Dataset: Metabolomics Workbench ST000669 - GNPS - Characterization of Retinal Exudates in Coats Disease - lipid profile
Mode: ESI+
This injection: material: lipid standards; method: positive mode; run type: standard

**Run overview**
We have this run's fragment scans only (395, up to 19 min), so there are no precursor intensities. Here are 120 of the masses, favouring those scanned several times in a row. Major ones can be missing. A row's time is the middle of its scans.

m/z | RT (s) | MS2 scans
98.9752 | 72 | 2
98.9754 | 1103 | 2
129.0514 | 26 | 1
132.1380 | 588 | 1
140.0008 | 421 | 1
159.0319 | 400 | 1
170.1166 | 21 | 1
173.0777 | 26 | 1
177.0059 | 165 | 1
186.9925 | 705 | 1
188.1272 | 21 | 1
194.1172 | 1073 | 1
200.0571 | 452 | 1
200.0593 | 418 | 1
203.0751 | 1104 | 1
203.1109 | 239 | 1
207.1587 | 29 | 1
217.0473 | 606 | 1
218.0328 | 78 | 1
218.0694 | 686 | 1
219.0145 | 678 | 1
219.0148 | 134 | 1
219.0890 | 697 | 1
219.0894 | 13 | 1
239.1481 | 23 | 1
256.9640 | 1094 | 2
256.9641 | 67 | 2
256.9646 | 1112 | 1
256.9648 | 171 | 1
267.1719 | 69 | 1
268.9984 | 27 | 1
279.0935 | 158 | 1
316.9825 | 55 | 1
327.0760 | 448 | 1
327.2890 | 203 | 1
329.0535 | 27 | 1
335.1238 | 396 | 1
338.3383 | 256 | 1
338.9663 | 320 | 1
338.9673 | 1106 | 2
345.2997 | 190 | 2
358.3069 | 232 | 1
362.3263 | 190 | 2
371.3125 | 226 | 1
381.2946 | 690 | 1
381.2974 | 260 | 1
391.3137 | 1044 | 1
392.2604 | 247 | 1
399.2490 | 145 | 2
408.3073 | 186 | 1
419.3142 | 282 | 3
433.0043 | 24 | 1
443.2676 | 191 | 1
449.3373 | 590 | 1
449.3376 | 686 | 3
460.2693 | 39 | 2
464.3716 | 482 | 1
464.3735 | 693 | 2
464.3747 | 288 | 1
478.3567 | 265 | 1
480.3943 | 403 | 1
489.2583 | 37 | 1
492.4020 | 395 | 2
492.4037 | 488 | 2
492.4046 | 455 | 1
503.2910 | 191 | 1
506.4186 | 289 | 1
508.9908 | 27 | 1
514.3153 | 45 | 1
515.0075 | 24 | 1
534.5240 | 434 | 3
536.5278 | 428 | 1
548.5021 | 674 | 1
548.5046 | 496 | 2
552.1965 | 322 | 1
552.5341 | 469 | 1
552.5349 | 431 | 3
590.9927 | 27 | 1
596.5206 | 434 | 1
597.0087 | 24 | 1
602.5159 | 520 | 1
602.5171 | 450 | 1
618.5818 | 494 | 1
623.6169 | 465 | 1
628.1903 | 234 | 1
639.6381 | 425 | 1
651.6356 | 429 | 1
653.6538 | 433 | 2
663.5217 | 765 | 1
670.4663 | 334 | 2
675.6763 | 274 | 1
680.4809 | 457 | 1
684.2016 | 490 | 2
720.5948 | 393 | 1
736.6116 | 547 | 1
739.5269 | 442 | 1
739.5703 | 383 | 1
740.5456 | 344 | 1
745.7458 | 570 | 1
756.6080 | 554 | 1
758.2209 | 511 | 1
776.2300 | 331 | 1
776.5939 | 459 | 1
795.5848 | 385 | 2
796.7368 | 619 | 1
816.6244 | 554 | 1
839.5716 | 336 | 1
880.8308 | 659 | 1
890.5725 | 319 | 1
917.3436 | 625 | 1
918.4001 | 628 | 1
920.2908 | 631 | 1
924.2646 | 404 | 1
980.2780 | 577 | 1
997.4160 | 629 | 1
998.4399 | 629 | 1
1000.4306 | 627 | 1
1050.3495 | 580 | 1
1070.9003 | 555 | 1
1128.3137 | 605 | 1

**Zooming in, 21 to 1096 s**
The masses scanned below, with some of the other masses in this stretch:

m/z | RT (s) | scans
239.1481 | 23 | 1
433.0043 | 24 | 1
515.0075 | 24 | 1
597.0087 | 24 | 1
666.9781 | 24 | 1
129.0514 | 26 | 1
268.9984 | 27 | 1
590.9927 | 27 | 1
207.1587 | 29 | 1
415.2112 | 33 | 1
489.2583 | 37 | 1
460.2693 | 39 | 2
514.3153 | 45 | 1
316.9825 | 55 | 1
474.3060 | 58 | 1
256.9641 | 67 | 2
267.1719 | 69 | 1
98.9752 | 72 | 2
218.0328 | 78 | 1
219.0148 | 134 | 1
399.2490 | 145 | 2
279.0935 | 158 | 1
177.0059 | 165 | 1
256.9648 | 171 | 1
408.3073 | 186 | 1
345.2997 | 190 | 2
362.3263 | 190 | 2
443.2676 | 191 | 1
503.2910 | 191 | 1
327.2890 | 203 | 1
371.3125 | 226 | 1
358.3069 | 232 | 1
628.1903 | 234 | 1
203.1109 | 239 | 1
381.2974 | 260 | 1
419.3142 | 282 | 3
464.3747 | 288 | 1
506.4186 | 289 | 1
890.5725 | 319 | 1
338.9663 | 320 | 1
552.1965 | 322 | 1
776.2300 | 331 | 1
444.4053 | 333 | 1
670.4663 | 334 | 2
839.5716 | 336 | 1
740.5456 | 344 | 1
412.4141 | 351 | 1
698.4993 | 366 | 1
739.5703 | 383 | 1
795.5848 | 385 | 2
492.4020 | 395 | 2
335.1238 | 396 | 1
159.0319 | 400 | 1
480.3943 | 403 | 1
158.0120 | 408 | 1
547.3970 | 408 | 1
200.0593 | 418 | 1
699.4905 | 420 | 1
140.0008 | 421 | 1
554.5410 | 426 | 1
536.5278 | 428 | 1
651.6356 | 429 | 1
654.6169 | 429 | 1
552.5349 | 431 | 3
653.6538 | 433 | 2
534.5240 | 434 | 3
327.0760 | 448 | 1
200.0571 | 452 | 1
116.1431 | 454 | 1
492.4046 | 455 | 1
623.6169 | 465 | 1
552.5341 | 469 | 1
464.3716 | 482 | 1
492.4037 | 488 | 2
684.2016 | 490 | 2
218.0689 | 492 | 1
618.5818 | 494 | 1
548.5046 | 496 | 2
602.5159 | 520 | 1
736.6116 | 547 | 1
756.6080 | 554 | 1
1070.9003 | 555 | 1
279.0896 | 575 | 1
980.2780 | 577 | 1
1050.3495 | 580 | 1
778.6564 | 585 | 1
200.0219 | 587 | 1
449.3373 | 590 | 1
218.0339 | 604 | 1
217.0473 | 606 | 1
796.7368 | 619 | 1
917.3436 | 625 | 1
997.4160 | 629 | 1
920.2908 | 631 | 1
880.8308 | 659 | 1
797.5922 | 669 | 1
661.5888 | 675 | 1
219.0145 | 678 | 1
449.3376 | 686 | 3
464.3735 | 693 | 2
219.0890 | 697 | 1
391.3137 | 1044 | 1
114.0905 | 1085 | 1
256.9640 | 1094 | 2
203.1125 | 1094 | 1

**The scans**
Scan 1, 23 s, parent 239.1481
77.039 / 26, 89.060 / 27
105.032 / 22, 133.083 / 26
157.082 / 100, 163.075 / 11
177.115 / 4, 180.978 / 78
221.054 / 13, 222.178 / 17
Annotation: Best ion formula, uncertain: C10H23O6+. The call may need more than this one scan.

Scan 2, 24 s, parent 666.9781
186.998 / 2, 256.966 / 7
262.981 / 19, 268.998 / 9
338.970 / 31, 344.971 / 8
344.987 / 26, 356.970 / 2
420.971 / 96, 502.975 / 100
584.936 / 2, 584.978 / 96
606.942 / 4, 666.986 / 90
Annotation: Likely inorganic or metal-containing ion.

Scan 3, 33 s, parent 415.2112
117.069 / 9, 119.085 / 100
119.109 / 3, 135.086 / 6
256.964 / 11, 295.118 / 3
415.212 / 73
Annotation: The ion is C24H31O6+.
Peak formulas, by exact mass:
- 119.085 C9H11+
- 415.212 C24H31O6+ precursor

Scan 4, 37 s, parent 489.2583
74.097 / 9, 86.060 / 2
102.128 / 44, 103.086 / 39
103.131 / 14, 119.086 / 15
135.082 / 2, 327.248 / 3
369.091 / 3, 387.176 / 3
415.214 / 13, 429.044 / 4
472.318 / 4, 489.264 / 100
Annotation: By mass alone: 103.086 C4H11N2O+, 102.128 C6H16N+, 86.060 C4H8NO+.

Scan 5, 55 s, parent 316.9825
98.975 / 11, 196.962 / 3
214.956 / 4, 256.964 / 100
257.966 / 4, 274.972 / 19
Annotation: Likely inorganic or metal-containing ion.

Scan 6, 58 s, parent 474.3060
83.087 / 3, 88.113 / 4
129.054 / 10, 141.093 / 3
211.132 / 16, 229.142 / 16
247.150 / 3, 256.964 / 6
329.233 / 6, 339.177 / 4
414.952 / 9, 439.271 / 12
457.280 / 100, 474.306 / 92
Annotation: Best formula C24H40O8 as [M+NH4]+; not identified further.
Peak formulas, by exact mass:
- 129.054 C6H9O3+
- 211.132 C12H19O3+
- 229.142 C12H21O4+
- 329.233 C18H33O5+
- 439.271 C24H39O7+ (H2O + NH3 lost)
- 457.280 C24H41O8+ (NH3 lost)
- 474.306 C24H44NO8+ precursor

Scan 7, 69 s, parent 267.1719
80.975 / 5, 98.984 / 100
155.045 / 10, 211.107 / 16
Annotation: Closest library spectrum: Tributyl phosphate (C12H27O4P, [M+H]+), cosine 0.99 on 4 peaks; too weak to name it. Ranked ion formulas (unconfirmed): C12H28O4P+, score 0.29. By mass alone: 155.045 C6H7N2O3+.

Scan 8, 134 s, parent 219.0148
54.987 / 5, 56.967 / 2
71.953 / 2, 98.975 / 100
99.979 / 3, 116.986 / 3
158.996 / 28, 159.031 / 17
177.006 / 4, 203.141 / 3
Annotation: Reads as calcium adduct ion (CaC4H9N3O5+).

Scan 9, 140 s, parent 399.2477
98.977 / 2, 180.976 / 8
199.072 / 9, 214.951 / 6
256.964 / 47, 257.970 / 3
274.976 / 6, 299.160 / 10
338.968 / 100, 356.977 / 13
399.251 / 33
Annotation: Best ion formula, uncertain: C18H40O7P+. Much of the strong signal is not assigned to this ion.

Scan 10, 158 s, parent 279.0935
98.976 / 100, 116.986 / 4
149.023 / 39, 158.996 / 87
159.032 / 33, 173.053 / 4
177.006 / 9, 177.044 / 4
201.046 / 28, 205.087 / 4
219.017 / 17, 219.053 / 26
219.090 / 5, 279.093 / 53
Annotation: The ion is C18H16OP+. Much of the strong signal is not assigned to this ion.

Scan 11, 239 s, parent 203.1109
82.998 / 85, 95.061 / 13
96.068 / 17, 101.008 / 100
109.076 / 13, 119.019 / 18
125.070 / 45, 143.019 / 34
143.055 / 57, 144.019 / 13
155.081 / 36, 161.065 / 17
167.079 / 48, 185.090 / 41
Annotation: Mass differences fit C3H6 to 161.065.

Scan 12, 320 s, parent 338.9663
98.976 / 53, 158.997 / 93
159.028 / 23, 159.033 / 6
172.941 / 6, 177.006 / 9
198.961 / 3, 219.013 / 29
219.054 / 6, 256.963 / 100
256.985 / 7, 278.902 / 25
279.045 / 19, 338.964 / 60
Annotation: Likely inorganic or metal-containing ion.

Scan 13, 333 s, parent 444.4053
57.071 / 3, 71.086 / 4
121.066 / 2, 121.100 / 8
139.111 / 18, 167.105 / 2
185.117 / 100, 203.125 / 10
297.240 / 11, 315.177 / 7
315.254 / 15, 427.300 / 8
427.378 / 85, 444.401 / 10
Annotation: Likely formula C26H50O4 ([M+NH4]+, ion C26H54NO4+). Class: Fatty Acyls.
Peak formulas, by exact mass:
- 139.111 C9H15O+
- 185.117 C10H17O3+
- 315.254 C18H35O4+
- 427.378 C26H51O4+ (NH3 lost)
- 444.401 C26H54NO4+ precursor

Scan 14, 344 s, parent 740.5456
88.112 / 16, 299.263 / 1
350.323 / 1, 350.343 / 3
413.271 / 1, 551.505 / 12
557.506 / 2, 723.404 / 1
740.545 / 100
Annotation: Level 4: C38H79NO10P+.
Peak formulas, by exact mass:
- 88.112 C5H14N+
- 350.343 C23H44NO+
- 551.505 C35H67O4+
- 557.506 C34H70O3P+
- 740.545 C38H79NO10P+ precursor

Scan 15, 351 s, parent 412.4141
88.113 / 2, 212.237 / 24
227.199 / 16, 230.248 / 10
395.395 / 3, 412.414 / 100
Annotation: Likely formula C26H53NO2 ([M+H]+, ion C26H54NO2+). Class: Fatty Acyls.
Chance of each structure for C26H53NO2 [M+H]+:
- CCCCCCCCCCCCNCCOC(=O)CCCCCCCCCCC (in silico) 0.14
- none of these 0.86
Peak formulas, by exact mass:
- 212.237 C14H30N+
- 227.199 C14H27O2+
- 230.248 C14H32NO+
- 412.414 C26H54NO2+ precursor

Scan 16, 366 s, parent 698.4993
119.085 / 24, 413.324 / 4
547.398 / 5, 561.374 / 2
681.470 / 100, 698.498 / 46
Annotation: Best ion formula, uncertain: C42H68NO7+.
Peak formulas, by exact mass:
- 119.085 C9H11+
- 547.398 C33H55O6+
- 681.470 C42H65O7+ (NH3 lost)
- 698.498 C42H68NO7+ precursor

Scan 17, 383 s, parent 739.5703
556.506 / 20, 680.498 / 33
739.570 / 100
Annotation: Likely formula C40H81N2O6P ([M+Na]+, ion C40H81N2NaO6P+). Class: Sphingolipids.
Peak formulas, by exact mass:
- 680.498 C37H72NNaO6P+ (C3H9N lost)
- 739.570 C40H81N2NaO6P+ precursor

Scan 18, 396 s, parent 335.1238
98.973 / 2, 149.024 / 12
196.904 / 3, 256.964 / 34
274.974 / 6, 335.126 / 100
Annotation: Best ion formula, uncertain: C19H20NaO4+.

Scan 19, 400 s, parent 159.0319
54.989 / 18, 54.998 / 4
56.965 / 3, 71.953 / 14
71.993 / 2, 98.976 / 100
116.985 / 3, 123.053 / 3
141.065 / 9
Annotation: Likely inorganic or metal-containing ion.

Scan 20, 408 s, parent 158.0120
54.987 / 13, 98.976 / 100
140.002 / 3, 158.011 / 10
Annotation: Likely inorganic or metal-containing ion.

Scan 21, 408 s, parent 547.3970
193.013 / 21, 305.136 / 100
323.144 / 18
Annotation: Likely formula C33H54O6 ([M+H]+, ion C33H55O6+). Class: Benzene and substituted derivatives.
Chance of each structure for C33H54O6 [M+H]+:
- trioctyl benzene-1,2,4-tricarboxylate, CCCCCCCCOC(=O)c1ccc(C(=O)OCCCCCCCC)c(C(=O)OCCCCCCCC)c1 0.18
- Tris(2-ethylhexyl)trimellitate, CCCCC(CC)COC(=O)c1ccc(C(=O)OCC(CC)CCCC)c(C(=O)OCC(CC)CCCC)c1 0.12
- tris(6-methylheptyl) benzene-1,2,4-tricarboxylate, CC(C)CCCCCOC(=O)c1ccc(C(=O)OCCCCCC(C)C)c(C(=O)OCCCCCC(C)C)c1 0.08
- trioctan-2-yl benzene-1,2,4-tricarboxylate, CCCCCCC(C)OC(=O)c1ccc(C(=O)OC(C)CCCCCC)c(C(=O)OC(C)CCCCCC)c1 0.04
- none of these 0.58
Peak formulas, by exact mass:
- 193.013 C9H5O5+
- 305.136 C17H21O5+

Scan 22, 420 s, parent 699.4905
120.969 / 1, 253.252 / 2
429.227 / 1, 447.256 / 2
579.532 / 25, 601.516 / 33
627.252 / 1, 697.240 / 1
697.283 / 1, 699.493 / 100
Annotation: Likely formula C37H73O8P ([M+Na]+, ion C37H73NaO8P+). Class: Glycerophospholipids.
Peak formulas, by exact mass:
- 253.252 C17H33O+
- 579.532 C35H72NaO4+
- 601.516 C37H70NaO4+ (H3PO4 lost)
- 699.493 C37H73NaO8P+ precursor

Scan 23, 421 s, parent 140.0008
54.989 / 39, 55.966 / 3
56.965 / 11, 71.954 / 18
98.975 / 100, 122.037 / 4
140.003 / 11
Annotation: Likely inorganic or metal-containing ion.

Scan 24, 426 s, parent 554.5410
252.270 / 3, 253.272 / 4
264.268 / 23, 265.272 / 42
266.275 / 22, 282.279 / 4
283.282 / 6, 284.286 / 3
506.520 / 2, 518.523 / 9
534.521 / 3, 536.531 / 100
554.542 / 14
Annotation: Best ion formula, uncertain: C35H70NO3+. The selected precursor is its M+2 isotope peak.

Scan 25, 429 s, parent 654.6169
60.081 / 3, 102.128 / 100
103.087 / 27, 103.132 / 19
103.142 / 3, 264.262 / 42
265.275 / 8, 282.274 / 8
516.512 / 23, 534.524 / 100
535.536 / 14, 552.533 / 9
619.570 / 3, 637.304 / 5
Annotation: By mass alone: 103.087 C4H11N2O+, 102.128 C6H16N+.

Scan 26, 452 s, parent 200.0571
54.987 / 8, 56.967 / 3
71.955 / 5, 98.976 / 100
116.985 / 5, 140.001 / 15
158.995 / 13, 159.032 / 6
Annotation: Reads as calcium adduct ion (CaC5H15NO3Na+).

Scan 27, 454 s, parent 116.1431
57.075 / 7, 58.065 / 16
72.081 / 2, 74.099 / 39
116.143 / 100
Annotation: Likely formula C7H17N ([M+H]+, ion C7H18N+).

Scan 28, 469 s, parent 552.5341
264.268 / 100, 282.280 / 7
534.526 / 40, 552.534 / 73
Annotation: Likely formula C35H69NO3 ([M+H]+, ion C35H70NO3+). Class: Sphingolipids.
Peak formulas, by exact mass:
- 264.268 C18H34N+
- 282.280 C18H36NO+
- 534.526 C35H68NO2+ (H2O lost)
- 552.534 C35H70NO3+ precursor

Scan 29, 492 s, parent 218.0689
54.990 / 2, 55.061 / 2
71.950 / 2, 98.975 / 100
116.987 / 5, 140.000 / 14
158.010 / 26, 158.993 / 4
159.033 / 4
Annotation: Reads as calcium adduct ion (CaC7H16NO4+).

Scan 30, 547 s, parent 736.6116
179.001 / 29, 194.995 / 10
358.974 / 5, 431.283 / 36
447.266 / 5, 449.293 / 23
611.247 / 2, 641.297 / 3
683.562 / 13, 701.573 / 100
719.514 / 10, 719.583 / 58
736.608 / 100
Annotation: Ranked ion formulas (unconfirmed): C41H86NO7S+, score 0.10. Mass differences fit NH3 to 719.583, H2O + NH3 to 701.573.

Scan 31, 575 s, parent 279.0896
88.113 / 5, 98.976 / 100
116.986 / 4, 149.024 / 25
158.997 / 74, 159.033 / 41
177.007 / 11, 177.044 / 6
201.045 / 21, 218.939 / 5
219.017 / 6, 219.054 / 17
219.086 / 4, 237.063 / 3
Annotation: Likely metal adduct ion.

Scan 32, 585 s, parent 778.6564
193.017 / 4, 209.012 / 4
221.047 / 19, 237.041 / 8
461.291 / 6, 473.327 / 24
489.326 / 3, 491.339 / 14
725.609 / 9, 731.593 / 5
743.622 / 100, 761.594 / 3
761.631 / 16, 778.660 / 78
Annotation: Mass differences fit NH3 to 761.631, H2O + NH3 to 743.622.

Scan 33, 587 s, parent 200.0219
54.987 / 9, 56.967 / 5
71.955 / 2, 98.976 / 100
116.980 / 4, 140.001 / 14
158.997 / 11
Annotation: Reads as calcium adduct ion (CaC6H10NO4+).

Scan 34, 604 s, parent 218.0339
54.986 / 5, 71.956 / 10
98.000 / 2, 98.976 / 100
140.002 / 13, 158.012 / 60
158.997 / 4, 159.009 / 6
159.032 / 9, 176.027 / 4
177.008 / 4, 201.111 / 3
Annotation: Reads as calcium adduct ion (CaC6H12NO5+).

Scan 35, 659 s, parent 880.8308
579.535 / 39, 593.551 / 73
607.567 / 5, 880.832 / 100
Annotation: Likely formula C55H106O6 ([M+NH4]+, ion C55H110NO6+). Class: Glycerolipids.
Peak formulas, by exact mass:
- 579.535 C37H71O4+
- 593.551 C38H73O4+
- 607.567 C39H75O4+
- 880.832 C55H110NO6+ precursor

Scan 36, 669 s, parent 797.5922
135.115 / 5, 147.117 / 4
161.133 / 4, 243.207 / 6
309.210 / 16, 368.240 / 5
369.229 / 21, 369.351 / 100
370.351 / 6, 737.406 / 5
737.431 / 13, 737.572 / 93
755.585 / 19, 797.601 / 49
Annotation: Mass differences fit C2H2O to 755.585, C2H4O2 to 737.572.

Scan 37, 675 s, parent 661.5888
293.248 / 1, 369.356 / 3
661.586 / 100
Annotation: Best ion formula, uncertain: C44H78NaO2+. Another ion of the same compound would help confirm this.

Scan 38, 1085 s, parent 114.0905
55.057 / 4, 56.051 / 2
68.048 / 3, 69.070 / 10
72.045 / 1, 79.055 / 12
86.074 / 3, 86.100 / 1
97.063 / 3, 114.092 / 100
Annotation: Mass differences fit NH3 to 97.063, CH3NO to 69.070, C2H6O to 68.048. By mass alone: 72.045 C3H6NO+, 69.070 C5H9+.

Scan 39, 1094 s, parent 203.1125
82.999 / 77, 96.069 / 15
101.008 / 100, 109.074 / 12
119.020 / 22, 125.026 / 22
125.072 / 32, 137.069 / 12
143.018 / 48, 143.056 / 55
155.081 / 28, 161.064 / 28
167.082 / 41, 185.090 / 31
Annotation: By mass alone: 155.081 C7H11N2O2+.

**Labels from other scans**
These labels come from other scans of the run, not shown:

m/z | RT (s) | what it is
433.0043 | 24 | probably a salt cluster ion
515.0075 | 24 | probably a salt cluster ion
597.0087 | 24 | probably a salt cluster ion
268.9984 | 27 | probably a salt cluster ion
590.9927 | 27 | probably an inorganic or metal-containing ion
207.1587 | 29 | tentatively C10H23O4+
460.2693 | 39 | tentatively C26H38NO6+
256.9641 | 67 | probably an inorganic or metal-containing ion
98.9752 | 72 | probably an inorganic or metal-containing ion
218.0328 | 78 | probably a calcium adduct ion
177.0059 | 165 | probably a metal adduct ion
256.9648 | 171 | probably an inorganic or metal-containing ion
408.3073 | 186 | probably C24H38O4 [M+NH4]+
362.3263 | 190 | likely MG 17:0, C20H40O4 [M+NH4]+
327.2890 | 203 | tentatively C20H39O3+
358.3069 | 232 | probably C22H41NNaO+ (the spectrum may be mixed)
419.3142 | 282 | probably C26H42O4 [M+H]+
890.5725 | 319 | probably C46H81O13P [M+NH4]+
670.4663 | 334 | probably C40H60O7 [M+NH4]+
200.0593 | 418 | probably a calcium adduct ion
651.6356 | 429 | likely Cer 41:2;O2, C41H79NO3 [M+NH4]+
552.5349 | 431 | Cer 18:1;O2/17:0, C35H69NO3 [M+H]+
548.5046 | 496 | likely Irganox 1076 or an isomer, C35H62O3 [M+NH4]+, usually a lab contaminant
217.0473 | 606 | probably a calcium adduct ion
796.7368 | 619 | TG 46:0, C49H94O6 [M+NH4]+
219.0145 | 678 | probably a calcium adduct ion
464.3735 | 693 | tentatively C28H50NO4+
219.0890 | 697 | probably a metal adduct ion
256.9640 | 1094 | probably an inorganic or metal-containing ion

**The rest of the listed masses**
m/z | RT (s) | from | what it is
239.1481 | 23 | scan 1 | tentatively C10H23O6+
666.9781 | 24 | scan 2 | probably an inorganic or metal-containing ion
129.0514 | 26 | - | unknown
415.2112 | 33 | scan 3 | C24H31O6+
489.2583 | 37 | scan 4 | unknown
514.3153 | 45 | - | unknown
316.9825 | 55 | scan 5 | probably an inorganic or metal-containing ion
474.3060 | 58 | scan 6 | probably C24H40O8 [M+NH4]+
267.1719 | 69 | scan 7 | unknown
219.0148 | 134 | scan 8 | probably a calcium adduct ion
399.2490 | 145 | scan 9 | tentatively C18H40O7P+ (the spectrum may be mixed)
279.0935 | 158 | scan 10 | probably C18H16OP+ (the spectrum may be mixed)
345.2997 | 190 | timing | probably [M+H]+ of the molecule that gives 362.3263 (likely MG 17:0)
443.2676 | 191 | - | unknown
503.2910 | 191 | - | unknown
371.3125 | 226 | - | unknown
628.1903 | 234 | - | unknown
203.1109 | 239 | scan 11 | unknown
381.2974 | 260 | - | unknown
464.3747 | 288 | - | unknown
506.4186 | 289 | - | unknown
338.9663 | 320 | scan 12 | probably an inorganic or metal-containing ion
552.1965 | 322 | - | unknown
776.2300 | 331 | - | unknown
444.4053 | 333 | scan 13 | probably C26H50O4 [M+NH4]+
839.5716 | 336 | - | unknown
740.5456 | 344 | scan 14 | C38H79NO10P+
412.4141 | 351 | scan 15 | probably C26H53NO2 [M+H]+
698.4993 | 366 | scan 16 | tentatively C42H68NO7+
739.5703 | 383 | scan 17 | probably C40H81N2O6P [M+Na]+
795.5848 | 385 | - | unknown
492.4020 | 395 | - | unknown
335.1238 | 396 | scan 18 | tentatively C19H20NaO4+
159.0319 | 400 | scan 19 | probably an inorganic or metal-containing ion
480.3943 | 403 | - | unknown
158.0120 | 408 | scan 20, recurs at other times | probably an inorganic or metal-containing ion (perhaps background, or a peak's tail)
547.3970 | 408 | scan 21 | probably C33H54O6 [M+H]+
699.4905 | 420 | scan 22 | probably C37H73O8P [M+Na]+
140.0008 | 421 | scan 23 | probably an inorganic or metal-containing ion
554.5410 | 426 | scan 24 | perhaps an isotope peak of C35H70NO3+
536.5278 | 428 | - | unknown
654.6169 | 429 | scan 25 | unknown
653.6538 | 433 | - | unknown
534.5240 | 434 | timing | probably [M+H-H2O]+ of the molecule that gives 552.5349 (Cer 18:1;O2/17:0)
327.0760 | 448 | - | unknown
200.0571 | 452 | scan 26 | probably a calcium adduct ion
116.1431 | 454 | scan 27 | probably C7H17N [M+H]+
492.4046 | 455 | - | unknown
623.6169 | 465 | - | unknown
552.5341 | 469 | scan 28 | probably C35H69NO3 [M+H]+
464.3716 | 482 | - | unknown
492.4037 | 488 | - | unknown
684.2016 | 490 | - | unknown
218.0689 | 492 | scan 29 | probably a calcium adduct ion
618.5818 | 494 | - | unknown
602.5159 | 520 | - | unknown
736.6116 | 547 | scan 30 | unknown
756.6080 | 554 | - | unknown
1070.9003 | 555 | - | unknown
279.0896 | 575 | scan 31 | probably a metal adduct ion
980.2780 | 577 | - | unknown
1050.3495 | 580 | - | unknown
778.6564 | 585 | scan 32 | unknown
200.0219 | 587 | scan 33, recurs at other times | probably a calcium adduct ion (perhaps background, or a peak's tail)
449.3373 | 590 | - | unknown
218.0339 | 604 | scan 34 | probably a calcium adduct ion
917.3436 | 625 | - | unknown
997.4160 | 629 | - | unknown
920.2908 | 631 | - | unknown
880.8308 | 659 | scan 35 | probably C55H106O6 [M+NH4]+
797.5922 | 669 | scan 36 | unknown
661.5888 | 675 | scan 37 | tentatively C44H78NaO2+
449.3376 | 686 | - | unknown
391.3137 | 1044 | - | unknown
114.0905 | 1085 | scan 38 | unknown
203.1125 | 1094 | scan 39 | unknown

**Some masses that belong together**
- At 190 s, 2 masses probably come from one molecule, likely MG 17:0 (C20H40O4): 362.3263 [M+NH4]+ and 345.2997 [M+H]+.
- At 431 s, 2 masses probably come from one molecule, Cer 18:1;O2/17:0 (C35H69NO3): 552.5349 [M+H]+ and 534.5240 [M+H-H2O]+.